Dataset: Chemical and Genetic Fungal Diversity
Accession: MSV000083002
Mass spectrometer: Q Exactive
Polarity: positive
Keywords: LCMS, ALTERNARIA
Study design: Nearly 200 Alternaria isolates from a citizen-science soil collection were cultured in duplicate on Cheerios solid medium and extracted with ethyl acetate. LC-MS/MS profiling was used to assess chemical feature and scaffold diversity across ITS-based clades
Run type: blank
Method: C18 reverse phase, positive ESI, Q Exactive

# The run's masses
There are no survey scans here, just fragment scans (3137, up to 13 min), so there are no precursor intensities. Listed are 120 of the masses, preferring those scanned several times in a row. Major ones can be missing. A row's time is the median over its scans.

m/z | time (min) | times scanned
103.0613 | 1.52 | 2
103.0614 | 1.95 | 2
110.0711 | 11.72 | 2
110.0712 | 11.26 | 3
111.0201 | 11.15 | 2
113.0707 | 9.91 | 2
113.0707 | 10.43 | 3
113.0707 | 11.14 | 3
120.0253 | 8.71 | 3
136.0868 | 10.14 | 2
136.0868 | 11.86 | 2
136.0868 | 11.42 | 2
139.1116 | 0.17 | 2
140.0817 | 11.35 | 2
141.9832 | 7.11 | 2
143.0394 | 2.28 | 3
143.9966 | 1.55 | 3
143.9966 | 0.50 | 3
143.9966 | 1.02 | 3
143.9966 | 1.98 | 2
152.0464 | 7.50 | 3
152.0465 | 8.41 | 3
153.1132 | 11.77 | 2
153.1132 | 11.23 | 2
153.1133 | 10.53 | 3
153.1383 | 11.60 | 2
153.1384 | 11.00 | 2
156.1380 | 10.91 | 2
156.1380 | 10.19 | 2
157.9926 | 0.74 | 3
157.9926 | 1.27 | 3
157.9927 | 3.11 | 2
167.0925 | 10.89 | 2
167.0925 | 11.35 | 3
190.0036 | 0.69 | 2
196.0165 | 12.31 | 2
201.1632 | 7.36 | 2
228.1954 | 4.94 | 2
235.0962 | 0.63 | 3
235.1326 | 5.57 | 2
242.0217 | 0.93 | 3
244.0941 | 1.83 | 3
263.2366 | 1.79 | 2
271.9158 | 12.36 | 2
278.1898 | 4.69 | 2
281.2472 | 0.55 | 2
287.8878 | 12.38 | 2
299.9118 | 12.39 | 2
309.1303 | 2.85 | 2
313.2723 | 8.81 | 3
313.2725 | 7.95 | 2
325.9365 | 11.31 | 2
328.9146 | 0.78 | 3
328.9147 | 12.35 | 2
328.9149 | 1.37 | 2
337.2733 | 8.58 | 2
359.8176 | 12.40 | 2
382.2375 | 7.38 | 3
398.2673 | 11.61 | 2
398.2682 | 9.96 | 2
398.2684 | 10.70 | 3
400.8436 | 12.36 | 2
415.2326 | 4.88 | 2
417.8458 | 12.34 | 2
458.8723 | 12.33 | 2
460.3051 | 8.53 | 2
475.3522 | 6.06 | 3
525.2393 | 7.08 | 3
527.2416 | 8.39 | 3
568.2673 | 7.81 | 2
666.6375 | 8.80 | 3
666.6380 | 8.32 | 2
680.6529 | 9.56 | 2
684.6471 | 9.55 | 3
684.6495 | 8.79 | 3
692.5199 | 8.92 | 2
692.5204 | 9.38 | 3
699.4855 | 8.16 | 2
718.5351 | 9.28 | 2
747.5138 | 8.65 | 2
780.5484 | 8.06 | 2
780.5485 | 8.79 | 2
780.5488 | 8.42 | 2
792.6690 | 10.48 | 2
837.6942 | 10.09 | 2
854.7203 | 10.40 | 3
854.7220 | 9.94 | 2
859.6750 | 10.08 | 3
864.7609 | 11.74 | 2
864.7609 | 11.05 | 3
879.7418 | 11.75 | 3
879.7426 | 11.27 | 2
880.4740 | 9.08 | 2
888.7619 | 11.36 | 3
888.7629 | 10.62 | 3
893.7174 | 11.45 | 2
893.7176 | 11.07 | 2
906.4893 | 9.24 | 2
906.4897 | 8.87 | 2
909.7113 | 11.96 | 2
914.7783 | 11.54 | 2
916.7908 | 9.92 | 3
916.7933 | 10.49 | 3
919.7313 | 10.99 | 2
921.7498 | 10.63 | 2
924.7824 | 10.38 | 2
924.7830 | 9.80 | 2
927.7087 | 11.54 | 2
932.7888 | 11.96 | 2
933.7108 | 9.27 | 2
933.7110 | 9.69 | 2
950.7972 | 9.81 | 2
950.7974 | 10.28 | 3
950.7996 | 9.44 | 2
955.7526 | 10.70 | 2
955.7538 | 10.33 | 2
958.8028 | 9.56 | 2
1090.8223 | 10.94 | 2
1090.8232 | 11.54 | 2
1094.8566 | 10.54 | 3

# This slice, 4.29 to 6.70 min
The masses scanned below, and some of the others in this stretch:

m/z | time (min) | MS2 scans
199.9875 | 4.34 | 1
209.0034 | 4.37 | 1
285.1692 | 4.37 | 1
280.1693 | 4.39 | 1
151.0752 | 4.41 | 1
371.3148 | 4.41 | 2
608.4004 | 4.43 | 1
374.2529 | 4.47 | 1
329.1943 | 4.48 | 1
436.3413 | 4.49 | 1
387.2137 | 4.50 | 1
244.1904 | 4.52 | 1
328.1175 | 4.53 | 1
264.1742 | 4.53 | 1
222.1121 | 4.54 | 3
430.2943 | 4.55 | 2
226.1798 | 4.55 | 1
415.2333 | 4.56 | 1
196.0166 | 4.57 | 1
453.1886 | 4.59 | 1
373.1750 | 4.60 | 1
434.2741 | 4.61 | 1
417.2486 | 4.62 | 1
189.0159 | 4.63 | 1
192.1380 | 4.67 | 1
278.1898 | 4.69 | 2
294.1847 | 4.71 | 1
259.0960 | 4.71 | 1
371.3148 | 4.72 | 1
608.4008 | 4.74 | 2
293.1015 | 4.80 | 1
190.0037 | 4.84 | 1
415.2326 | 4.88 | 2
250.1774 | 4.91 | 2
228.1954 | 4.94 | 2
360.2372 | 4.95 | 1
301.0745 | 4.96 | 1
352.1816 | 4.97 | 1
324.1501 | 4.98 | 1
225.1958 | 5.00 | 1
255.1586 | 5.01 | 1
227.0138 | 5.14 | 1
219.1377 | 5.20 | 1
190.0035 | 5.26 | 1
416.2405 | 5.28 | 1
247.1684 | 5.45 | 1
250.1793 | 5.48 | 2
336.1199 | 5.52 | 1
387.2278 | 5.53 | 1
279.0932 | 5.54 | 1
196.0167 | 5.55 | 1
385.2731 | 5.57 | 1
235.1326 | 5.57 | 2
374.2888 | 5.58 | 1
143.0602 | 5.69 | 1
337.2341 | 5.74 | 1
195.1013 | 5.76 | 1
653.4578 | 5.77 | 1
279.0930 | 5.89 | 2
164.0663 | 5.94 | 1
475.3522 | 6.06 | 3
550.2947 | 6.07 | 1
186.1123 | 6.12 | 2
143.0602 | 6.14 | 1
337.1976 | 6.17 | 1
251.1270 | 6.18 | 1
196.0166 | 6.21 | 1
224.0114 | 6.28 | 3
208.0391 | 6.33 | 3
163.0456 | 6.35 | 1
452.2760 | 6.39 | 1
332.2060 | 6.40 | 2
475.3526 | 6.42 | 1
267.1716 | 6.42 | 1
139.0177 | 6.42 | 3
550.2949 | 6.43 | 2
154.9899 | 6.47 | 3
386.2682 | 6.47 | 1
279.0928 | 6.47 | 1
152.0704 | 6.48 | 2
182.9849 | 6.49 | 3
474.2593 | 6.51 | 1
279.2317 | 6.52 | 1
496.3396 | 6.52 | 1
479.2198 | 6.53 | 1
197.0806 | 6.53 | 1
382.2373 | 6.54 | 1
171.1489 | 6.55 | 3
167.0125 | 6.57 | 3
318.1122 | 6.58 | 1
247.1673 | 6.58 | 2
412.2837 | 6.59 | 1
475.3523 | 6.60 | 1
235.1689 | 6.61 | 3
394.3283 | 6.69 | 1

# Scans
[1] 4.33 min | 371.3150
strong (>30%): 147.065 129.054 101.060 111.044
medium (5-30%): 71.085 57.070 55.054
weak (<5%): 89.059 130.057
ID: Level 2: Di(2-ethylhexyl) adipate | C22H42O4 | [M+H]+ | CCCCC(CC)COC(=O)CCCCC(=O)OCC(CC)CCCC Regioisomers cannot be ruled out by MS2. Class: Lipids and lipid-like molecules / Fatty Acyls.
Fragment ions:
55.054 C4H7+
57.070 C4H9+ from *CCCC
71.085 C5H11+
101.060 C5H9O2+
111.044 C6H7O2+
129.054 C6H9O3+
147.065 C6H11O4+

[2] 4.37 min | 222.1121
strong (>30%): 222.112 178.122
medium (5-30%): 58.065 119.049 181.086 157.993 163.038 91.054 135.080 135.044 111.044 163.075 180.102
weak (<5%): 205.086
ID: Composition C12H16NO3+; not identified further. (p = 1.00).
Fragment ions:
91.054 C7H7+
111.044 C6H7O2+
119.049 C8H7O+
135.044 C8H7O2+ (loss of C4H9NO)
135.080 C9H11O+ (loss of C3H5NO2)
163.038 C9H7O3+ (loss of C3H9N)
163.075 C10H11O2+ (loss of C2H5NO)
178.122 C11H16NO+ (loss of CO2)
180.102 C10H14NO2+ (loss of C2H2O)
181.086 C10H13O3+ (loss of C2H3N)
205.086 C12H13O3+ (loss of NH3)
222.112 precursor

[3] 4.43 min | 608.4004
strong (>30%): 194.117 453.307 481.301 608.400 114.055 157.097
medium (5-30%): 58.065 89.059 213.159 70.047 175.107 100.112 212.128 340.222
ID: C31H54N5O7+; most likely C31H53N5O7 as [M+H]+. No structure assigned. (p = 0.98). Class: Peptidomimetics.
Possible structures for C31H53N5O7 [M+H]+ (probability):
0.07 CCC(C)C1NC(=O)C2CCCN2C(=O)C(C(C)CC)OC(=O)CCNC(=O)C(C)N(C)C(=O)C(C(C)CC)N(C)C1=O
0.06 CCC(C)C1N=C(O)C2CCCN2C(=O)C(CC(C)C)OC(=O)CCN=C(O)C(C)N(C)C(=O)C(C(C)CC)N(C)C1=O
0.87 not listed
Fragment ions:
58.065 C3H8N+
100.112 C6H14N+
114.055 C5H8NO2+
157.097 C7H13N2O2+
175.107 C7H15N2O3+
194.117 C11H16NO2+
212.128 C11H18NO3+
213.159 C11H21N2O2+
340.222 C17H30N3O4+
453.307 C23H41N4O5+
481.301 C24H41N4O6+
608.400 precursor

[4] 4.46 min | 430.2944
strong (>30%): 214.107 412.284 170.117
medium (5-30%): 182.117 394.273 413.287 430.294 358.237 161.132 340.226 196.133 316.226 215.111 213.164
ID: [M+H]+ of C26H39NO4; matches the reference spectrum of CCC(C)c1c(O)c(C(=O)C2C3C(C)CC(C)CC3C=CC2C2(C)OC2C)c(O)n1C.
Fragment ions:
161.132 C12H17+
170.117 C9H16NO2+ from *c1c(O)c(C(C)CC)n(C)c1O
182.117 C10H16NO2+
196.133 C11H18NO2+
213.164 C16H21+
214.107 C10H16NO4+
316.226 C20H30NO2+
340.226 C22H30NO2+ (loss of C4H10O2)
358.237 C22H32NO3+ from *C1C=CC2CC(C)CC(C)C2C1C(=O)c1c(O)c(C(C)CC)n(C)c1O
394.273 C26H36NO2+ (loss of 2 H2O)
412.284 C26H38NO3+ (loss of H2O)
430.294 precursor

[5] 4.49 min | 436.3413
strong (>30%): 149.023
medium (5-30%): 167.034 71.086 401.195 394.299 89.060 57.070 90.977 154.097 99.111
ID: C26H46NO4+; most likely C26H42O4 as [M+NH4]+. No structure assigned. (p = 0.90). Class: Benzene and substituted derivatives.
Possible structures for C26H42O4 [M+NH4]+ (probability):
0.11 Dinonyl phthalate, CCCCCCCCCOC(=O)c1ccccc1C(=O)OCCCCCCCCC
0.05 Octyl decyl phthalate, CCCCCCCCCCOC(=O)c1ccccc1C(=O)OCCCCCCCC
0.04 1-O-heptyl 2-O-undecyl benzene-1,2-dicarboxylate, CCCCCCCCCCCOC(=O)c1ccccc1C(=O)OCCCCCCC
0.03 bis(2-ethylheptyl) benzene-1,2-dicarboxylate, CCCCCC(CC)COC(=O)c1ccccc1C(=O)OCC(CC)CCCCC
0.77 not listed
Fragment ions:
57.070 C4H9+
71.086 C5H11+
149.023 C8H5O3+
167.034 C8H7O4+

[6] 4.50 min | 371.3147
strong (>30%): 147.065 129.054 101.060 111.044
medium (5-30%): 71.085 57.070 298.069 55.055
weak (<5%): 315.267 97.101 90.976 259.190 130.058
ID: Neutral formula C22H42O4 ([M+H]+); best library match Di(2-ethylhexyl) adipate, SMILES CCCCC(CC)COC(=O)CCCCC(=O)OCC(CC)CCCC. Belongs to Lipids and lipid-like molecules / Fatty Acyls.
Fragment ions:
55.055 C4H7+
57.070 C4H9+ from *CCCC
71.085 C5H11+
101.060 C5H9O2+
111.044 C6H7O2+
129.054 C6H9O3+
147.065 C6H11O4+
259.190 C14H27O4+ from *OC(=O)CCCCC(=O)OCC(CC)CCCC

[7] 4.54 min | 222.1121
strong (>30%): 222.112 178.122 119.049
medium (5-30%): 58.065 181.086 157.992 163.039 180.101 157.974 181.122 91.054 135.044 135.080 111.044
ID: Composition C12H16NO3+; not identified further. (p = 1.00).
Possible structures for C12H16NO3 [M]+ (probability):
0.08 C[N+](C)(C)C(C(=O)O)C(=O)c1ccccc1 (in silico)
0.07 C[N+](C)(C)CC(=O)c1ccc(C(=O)O)cc1 (in silico)
0.85 not listed
Fragment ions:
58.065 C3H8N+
91.054 C7H7+
111.044 C6H7O2+
119.049 C8H7O+
135.044 C8H7O2+ (loss of C4H9NO)
135.080 C9H11O+ (loss of C3H5NO2)
163.039 C9H7O3+ (loss of C3H9N)
178.122 C11H16NO+ (loss of CO2)
180.101 C10H14NO2+ (loss of C2H2O)
181.086 C10H13O3+ (loss of C2H3N)
222.112 precursor

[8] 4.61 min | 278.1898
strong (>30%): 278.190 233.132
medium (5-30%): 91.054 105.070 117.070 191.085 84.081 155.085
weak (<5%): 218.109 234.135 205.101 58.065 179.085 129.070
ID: Amitriptyline, C20H23N, [M+H]+, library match (level 2). SMILES CN(C)CCC=C1c2ccccc2CCc2ccccc21 Stereochemistry is not determined.
Fragment ions:
58.065 C3H8N+ dimethyliminium
84.081 C5H10N+
91.054 C7H7+ benzyl/tropylium
105.070 C8H9+
117.070 C9H9+
129.070 C10H9+
155.085 C12H11+
179.085 C14H11+ (loss of C6H13N)
191.085 C15H11+ (loss of C5H13N)
205.101 C16H13+ from *C=C1c2ccccc2CCc2ccccc21
218.109 C17H14+•
233.132 C18H17+ (loss of C2H7N)
278.190 precursor

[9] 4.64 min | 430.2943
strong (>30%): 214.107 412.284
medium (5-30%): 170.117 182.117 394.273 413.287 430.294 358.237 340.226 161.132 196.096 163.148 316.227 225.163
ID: [M+H]+ of C26H39NO4; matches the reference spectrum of CCC(C)c1c(O)c(C(=O)C2C3C(C)CC(C)CC3C=CC2C2(C)OC2C)c(O)n1C.
Fragment ions:
161.132 C12H17+
163.148 C12H19+
170.117 C9H16NO2+ from *c1c(O)c(C(C)CC)n(C)c1O
182.117 C10H16NO2+
196.096 C10H14NO3+ from *C(=O)c1c(O)c(C(C)CC)n(C)c1O
214.107 C10H16NO4+
225.163 C17H21+
316.227 C20H30NO2+
340.226 C22H30NO2+ (loss of C4H10O2)
358.237 C22H32NO3+ from *C1C=CC2CC(C)CC(C)C2C1C(=O)c1c(O)c(C(C)CC)n(C)c1O
394.273 C26H36NO2+ (loss of 2 H2O)
412.284 C26H38NO3+ (loss of H2O)
430.294 precursor

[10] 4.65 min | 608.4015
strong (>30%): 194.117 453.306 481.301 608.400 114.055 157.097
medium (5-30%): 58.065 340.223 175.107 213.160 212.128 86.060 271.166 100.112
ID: C31H54N5O7+; most likely C31H53N5O7 as [M+H]+. No structure assigned. (p = 1.00). Class: Peptidomimetics.
Possible structures for C31H53N5O7 [M+H]+ (probability):
0.07 CCC(C)C1NC(=O)C2CCCN2C(=O)C(C(C)CC)OC(=O)CCNC(=O)C(C)N(C)C(=O)C(C(C)CC)N(C)C1=O
0.06 CCC(C)C1N=C(O)C2CCCN2C(=O)C(CC(C)C)OC(=O)CCN=C(O)C(C)N(C)C(=O)C(C(C)CC)N(C)C1=O
0.87 not listed
Fragment ions:
58.065 C3H8N+
86.060 C4H8NO+
100.112 C6H14N+
114.055 C5H8NO2+
157.097 C7H13N2O2+
175.107 C7H15N2O3+
194.117 C11H16NO2+
212.128 C11H18NO3+
213.160 C11H21N2O2+
271.166 C13H23N2O4+
340.223 C17H30N3O4+
453.306 C23H41N4O5+
481.301 C24H41N4O6+
608.400 precursor

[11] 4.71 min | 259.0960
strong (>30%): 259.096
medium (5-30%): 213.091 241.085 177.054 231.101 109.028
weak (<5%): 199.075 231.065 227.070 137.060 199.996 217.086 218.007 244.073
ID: C15H15O4+; most likely C15H14O4 as [M+H]+. No structure assigned. (p = 0.92).
Fragment ions:
109.028 C6H5O2+
137.060 C8H9O2+
177.054 C10H9O3+ (loss of C5H6O)
199.075 C13H11O2+ (loss of C2H4O2)
213.091 C14H13O2+ (loss of CH2O2)
217.086 C13H13O3+ (loss of C2H2O)
227.070 C14H11O3+ (loss of CH4O)
231.065 C13H11O4+ (loss of C2H4)
231.101 C14H15O3+ (loss of CO)
241.085 C15H13O3+ (loss of H2O)
259.096 precursor

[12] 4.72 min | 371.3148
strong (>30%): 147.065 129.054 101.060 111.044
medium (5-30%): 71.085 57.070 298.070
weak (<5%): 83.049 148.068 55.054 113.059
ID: Level 2: Di(2-ethylhexyl) adipate | C22H42O4 | [M+H]+ | C(CC)CC(CC)COC(=O)CCCCC(=O)OCC(CC)CCCC.
Fragment ions:
55.054 C4H7+
57.070 C4H9+ from *CCCC
71.085 C5H11+
101.060 C5H9O2+
111.044 C6H7O2+
129.054 C6H9O3+
147.065 C6H11O4+

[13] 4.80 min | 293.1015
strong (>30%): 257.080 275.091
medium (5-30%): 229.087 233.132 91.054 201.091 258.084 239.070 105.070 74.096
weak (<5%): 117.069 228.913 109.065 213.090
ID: Tentative: Altenuene (C15H16O6, [M+H]+), c12c(O)cc(OC)cc1C1=CC(O)C(O)CC1(C)OC2=O, or a close isomer.
Fragment ions:
201.091 C13H13O2+ (loss of C2H4O4)
213.090 C14H13O2+ (loss of CH4O4)
239.070 C15H11O3+ (loss of 3 H2O)
257.080 C15H13O4+ (loss of 2 H2O)
275.091 C15H15O5+ (loss of H2O)

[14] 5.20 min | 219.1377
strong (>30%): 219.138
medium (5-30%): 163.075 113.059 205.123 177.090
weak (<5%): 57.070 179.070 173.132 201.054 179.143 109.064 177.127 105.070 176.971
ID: Composition C14H19O2+; not identified further. (p = 0.99).
Fragment ions:
57.070 C4H9+
105.070 C8H9+
109.064 C7H9O+
113.059 C6H9O2+
163.075 C10H11O2+ (loss of C4H8)
173.132 C13H17+ (loss of CH2O2)
177.090 C11H13O2+ (loss of C3H6)
177.127 C12H17O+ (loss of C2H2O)
205.123 C13H17O2+ (loss of CH2)
219.138 precursor

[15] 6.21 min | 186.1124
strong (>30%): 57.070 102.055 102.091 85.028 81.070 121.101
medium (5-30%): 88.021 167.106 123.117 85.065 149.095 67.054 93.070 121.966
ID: C9H16NO3+; most likely C9H15NO3 as [M+H]+. No structure assigned. (p = 0.81).
Possible structures for C9H15NO3 [M+H]+ (probability):
0.07 CC(=O)CC(=O)NC(=O)CC(C)C (in silico)
0.06 2-methyl-N-(3-oxobutanoyl)butanamide, CCC(C)C(=O)NC(=O)CC(C)=O
0.04 N-(3-oxobutanoyl)pentanamide, CCCCC(=O)NC(=O)CC(C)=O
0.83 not listed
Fragment ions:
57.070 C4H9+
67.054 C5H7+
81.070 C6H9+
85.028 C4H5O2+
85.065 C5H9O+
93.070 C7H9+ (loss of C2H7NO3)
102.055 C4H8NO2+ (loss of C5H8O)
102.091 C5H12NO+ (loss of C4H4O2)

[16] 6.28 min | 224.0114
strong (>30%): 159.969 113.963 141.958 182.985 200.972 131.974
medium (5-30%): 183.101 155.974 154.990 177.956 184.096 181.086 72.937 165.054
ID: Likely iron adduct ion: FeC7H10N3O2+. (p = 0.90)

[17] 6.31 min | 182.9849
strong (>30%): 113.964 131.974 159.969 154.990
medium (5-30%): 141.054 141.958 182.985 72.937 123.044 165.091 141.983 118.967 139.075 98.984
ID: Likely iron adduct ion: FeC5H7N2O2+. This scan alone may not settle the call. (p = 0.92)

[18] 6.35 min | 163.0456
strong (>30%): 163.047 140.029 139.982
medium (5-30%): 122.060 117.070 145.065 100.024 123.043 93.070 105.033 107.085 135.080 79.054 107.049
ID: Fragments with one fitting formula: 117.070 C9H9+.

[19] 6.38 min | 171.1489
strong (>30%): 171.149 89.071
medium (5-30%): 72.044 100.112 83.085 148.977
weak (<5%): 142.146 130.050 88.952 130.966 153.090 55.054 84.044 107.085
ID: [M+H]+ of C9H18N2O; best candidate, uncertain: 3-Cyclohexyl-1,1-dimethylurea, CN(C)C(=O)NC1CCCCC1. (p = 0.63).
Possible structures for C9H18N2O [M+H]+ (probability):
0.63 3-Cyclohexyl-1,1-dimethylurea, CN(C)C(=O)NC1CCCCC1
0.37 not listed
Fragment ions:
72.044 C3H6NO+ (loss of C6H13N)
83.085 C6H11+ (loss of C3H8N2O)
89.071 C3H9N2O+ (loss of C6H10)
100.112 C6H14N+ (loss of C3H5NO)
171.149 precursor

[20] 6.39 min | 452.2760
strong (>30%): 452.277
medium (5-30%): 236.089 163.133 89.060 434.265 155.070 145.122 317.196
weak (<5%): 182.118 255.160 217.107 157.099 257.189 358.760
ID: Tentatively Antibiotic PF 1052, CCC(C)C1C(=O)C(=C(O)C2C3C(C)CC(C)CC3C=CC2C2(C)OC2C)C(=O)N1C or a related isomer (C26H39NO4, [M+Na]+). (p = 0.54).
Fragment ions:
145.122 C8H17O2+
155.070 C8H11O3+
163.133 C8H19O3+
182.118 C10H16NO2+
217.107 C11H16NNaO2+•
236.089 C10H15NNaO4+
257.189 C18H25O+
317.196 C17H28NNaO3+•
434.265 C26H37NNaO3+ (loss of H2O)
452.277 precursor

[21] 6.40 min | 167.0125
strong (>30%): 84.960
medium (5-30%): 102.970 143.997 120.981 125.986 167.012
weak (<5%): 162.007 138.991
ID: Likely inorganic or metal-containing ion. (p = 0.80)

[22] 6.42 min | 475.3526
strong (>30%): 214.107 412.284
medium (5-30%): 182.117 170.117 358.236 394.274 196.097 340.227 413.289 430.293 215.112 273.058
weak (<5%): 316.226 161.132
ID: Tentative formulas, best first: C28H47N2O4+ 0.60. Top candidate: [M+H]+ of C28H46N2O4. If C28H47N2O4+: assigned ions: 430.293 C26H40NO4+, 412.284 C26H38NO3+, 394.274 C26H36NO2+, 358.236 C22H32NO3+, 316.226 C20H30NO2+, 214.107 C10H16NO4+, 196.097 C10H14NO3+, 182.117 C10H16NO2+, 170.117 C9H16NO2+, 161.132 C12H17+.

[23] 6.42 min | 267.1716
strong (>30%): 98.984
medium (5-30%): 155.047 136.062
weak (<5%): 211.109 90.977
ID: C12H28O4P+; most likely C12H27O4P as [M+H]+. No structure assigned. (p = 0.93). Class: Organic phosphoric acids and derivatives.
Fragment ions:
98.984 H4O4P+
155.047 C4H12O4P+
211.109 C8H20O4P+ (loss of C4H8)

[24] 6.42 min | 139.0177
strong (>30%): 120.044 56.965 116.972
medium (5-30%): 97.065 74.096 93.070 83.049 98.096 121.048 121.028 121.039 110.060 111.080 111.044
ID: Likely calcium adduct ion: CaC4H7N2O+. This scan alone may not settle the call. (p = 0.77)

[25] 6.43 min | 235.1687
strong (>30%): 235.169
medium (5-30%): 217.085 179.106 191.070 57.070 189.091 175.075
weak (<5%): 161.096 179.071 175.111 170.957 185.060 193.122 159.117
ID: C15H23O2+; most likely C15H22O2 as [M+H]+. No structure assigned.

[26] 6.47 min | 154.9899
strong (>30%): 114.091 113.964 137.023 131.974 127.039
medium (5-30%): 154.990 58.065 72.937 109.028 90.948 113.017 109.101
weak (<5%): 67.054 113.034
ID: Likely iron adduct ion: FeC4H7N2O+. (p = 0.93)

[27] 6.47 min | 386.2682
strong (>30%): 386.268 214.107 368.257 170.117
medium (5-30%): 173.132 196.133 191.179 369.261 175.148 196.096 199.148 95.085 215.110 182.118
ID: C24H36NO3+; most likely C24H35NO3 as [M+H]+. No structure assigned. (p = 0.92).
Fragment ions:
95.085 C7H11+
170.117 C9H16NO2+
173.132 C13H17+
175.148 C13H19+
182.118 C10H16NO2+
191.179 C14H23+
196.096 C10H14NO3+
196.133 C11H18NO2+
199.148 C15H19+
368.257 C24H34NO2+ (loss of H2O)
386.268 precursor

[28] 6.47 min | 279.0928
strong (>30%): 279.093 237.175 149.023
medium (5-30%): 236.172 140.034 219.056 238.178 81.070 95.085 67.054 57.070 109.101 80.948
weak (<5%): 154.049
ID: Ion formula probably C18H16OP+. The call may need more than this one scan.

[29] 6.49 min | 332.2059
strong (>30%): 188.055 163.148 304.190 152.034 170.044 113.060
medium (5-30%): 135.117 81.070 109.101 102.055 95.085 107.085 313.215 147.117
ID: Fragments with one fitting formula: 163.148 C12H19+, 147.117 C11H15+, 135.117 C10H15+, 113.060 C6H9O2+, 109.101 C8H13+, 107.085 C8H11+, 102.055 C4H8NO2+, 95.085 C7H11+, 81.070 C6H9+.

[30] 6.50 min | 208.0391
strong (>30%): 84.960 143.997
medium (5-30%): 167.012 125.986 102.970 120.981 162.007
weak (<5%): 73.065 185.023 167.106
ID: Likely calcium adduct ion: CaC7H10N3O2+. This scan alone may not settle the call. (p = 0.79)

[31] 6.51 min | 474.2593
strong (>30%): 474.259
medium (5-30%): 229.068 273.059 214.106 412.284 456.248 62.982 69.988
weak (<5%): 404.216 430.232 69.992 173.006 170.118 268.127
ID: Precursor loses H2O to 456.248. Fragments with one fitting formula: 170.118 C9H16NO2+.

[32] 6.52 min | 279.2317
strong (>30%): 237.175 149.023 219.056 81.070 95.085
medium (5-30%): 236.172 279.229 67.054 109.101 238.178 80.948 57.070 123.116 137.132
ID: Composition C18H31O2+; not identified further.

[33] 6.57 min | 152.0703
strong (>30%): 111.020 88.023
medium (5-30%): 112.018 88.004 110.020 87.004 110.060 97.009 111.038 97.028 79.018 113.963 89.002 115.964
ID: Ion formula probably C8H10NO2+. Some main peaks are unassigned, so the spectrum may be mixed.

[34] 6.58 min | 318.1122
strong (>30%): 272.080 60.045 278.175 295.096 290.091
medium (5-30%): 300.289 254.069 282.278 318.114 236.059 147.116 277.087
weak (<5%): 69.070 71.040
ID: Fragments with one fitting formula: 60.045 C2H6NO+.

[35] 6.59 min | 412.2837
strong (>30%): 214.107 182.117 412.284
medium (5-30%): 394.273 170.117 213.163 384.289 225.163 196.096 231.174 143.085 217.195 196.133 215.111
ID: Composition C26H38NO3+; not identified further. (p = 0.99). Class: Prenol lipids.
Fragment ions:
143.085 C11H11+
170.117 C9H16NO2+
182.117 C10H16NO2+
196.096 C10H14NO3+
196.133 C11H18NO2+
213.163 C16H21+
217.195 C16H25+
225.163 C17H21+
231.174 C16H23O+
384.289 C25H38NO2+ (loss of CO)
394.273 C26H36NO2+ (loss of H2O)
412.284 precursor

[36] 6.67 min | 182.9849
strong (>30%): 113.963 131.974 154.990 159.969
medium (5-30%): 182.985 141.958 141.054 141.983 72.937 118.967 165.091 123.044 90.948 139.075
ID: Likely iron adduct ion: FeC5H7N2O2+. This scan alone may not settle the call. (p = 0.92)

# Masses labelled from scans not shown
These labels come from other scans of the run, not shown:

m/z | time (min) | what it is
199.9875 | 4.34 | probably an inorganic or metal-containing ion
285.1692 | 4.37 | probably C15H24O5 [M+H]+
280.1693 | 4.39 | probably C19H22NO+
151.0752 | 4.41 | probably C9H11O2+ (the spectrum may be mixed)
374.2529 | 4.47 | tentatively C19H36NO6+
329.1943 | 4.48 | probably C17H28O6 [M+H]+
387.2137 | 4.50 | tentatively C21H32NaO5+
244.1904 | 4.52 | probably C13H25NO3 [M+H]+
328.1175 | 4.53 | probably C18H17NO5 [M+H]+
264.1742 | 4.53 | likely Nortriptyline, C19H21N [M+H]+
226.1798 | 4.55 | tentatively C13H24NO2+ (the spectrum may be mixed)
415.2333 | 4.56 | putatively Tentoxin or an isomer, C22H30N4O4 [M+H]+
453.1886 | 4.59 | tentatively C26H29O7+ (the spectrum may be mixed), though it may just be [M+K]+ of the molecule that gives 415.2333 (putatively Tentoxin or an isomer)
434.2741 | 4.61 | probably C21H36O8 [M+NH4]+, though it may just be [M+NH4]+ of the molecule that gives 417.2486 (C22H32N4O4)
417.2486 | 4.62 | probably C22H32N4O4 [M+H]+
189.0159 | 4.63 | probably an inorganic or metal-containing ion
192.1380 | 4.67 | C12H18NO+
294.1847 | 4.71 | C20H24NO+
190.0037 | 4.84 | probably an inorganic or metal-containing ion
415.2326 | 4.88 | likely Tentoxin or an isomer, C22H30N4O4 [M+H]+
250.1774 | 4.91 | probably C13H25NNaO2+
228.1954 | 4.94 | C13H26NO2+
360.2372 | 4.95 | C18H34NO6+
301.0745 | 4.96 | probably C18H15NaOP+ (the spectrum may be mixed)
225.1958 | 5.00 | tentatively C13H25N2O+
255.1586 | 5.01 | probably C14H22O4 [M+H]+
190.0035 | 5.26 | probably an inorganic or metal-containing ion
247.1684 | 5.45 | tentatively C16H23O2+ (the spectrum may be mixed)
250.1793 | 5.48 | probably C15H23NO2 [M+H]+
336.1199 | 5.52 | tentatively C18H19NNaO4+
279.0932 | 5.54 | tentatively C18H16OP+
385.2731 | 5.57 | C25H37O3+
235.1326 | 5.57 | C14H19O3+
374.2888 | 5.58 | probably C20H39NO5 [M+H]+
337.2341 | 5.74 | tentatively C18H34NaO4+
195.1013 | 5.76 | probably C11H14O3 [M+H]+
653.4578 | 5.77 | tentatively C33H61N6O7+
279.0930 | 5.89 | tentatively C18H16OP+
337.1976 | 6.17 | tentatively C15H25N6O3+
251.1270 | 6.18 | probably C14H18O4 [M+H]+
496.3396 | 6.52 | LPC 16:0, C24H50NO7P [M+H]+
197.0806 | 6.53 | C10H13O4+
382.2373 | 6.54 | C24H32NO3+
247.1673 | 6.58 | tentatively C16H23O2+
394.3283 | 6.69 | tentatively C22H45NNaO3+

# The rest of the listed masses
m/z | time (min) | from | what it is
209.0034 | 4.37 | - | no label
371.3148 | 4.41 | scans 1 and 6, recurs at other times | putatively Di(2-ethylhexyl) adipate, C22H42O4 [M+H]+, usually a lab contaminant (perhaps background, or a peak's tail)
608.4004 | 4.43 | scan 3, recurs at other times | probably C31H53N5O7 [M+H]+ (perhaps background, or a peak's tail)
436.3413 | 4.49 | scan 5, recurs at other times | probably C26H42O4 [M+NH4]+ (perhaps background, or a peak's tail)
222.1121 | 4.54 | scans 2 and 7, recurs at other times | C12H16NO3+ (perhaps background, or a peak's tail)
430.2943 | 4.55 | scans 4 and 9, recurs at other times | putatively CCC(C)c1c(O)c(C(=O)C2C3C(C)CC(C)CC3C=CC2C2(C)OC2C)c(O)n1C, C26H39NO4 [M+H]+ (perhaps background, or a peak's tail)
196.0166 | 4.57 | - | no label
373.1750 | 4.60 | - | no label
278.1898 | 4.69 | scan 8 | putatively Amitriptyline, C20H23N [M+H]+
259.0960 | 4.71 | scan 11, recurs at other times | probably C15H14O4 [M+H]+ (perhaps background, or a peak's tail)
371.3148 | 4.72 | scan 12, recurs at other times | putatively Di(2-ethylhexyl) adipate, C22H42O4 [M+H]+, usually a lab contaminant (perhaps background, or a peak's tail)
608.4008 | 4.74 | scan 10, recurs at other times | probably C31H53N5O7 [M+H]+ (perhaps background, or a peak's tail)
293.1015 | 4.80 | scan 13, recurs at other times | tentatively Altenuene or an isomer, C15H16O6 [M+H]+ (perhaps background, or a peak's tail)
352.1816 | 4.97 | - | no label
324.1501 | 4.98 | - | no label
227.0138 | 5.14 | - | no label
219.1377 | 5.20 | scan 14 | C14H19O2+
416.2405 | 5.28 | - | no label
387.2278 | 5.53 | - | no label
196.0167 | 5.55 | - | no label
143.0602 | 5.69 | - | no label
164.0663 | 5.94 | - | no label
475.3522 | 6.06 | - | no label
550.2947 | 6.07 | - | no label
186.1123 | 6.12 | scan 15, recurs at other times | probably C9H15NO3 [M+H]+ (perhaps background, or a peak's tail)
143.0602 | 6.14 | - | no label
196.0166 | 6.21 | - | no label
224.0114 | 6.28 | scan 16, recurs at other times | probably an iron adduct ion (perhaps background, or a peak's tail)
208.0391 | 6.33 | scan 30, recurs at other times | probably a calcium adduct ion (perhaps background, or a peak's tail)
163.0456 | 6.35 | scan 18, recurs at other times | no label (perhaps background, or a peak's tail)
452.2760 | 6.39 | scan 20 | tentatively Antibiotic PF 1052 or an isomer, C26H39NO4 [M+Na]+
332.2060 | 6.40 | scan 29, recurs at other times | no label (perhaps background, or a peak's tail)
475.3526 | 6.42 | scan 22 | no label
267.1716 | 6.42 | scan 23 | probably C12H27O4P [M+H]+
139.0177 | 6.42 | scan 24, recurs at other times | probably a calcium adduct ion (perhaps background, or a peak's tail)
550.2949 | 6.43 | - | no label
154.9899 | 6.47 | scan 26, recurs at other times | probably an iron adduct ion (perhaps background, or a peak's tail)
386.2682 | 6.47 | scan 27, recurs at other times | probably C24H35NO3 [M+H]+ (perhaps background, or a peak's tail)
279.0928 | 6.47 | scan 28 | tentatively C18H16OP+
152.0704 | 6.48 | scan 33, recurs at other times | tentatively C8H10NO2+ (the spectrum may be mixed) (perhaps background, or a peak's tail)
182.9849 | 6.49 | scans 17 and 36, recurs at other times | probably an iron adduct ion (perhaps background, or a peak's tail)
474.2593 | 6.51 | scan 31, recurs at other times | no label (perhaps background, or a peak's tail)
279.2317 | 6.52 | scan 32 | probably C18H31O2+
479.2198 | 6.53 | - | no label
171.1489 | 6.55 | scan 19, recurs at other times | tentatively 3-Cyclohexyl-1,1-dimethylurea, C9H18N2O [M+H]+ (perhaps background, or a peak's tail)
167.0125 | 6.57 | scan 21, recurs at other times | probably an inorganic or metal-containing ion (perhaps background, or a peak's tail)
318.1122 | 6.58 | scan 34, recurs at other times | no label (perhaps background, or a peak's tail)
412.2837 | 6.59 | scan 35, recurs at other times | C26H38NO3+ (perhaps background, or a peak's tail)
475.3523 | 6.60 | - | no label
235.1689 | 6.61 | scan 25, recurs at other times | probably C15H22O2 [M+H]+ (perhaps background, or a peak's tail)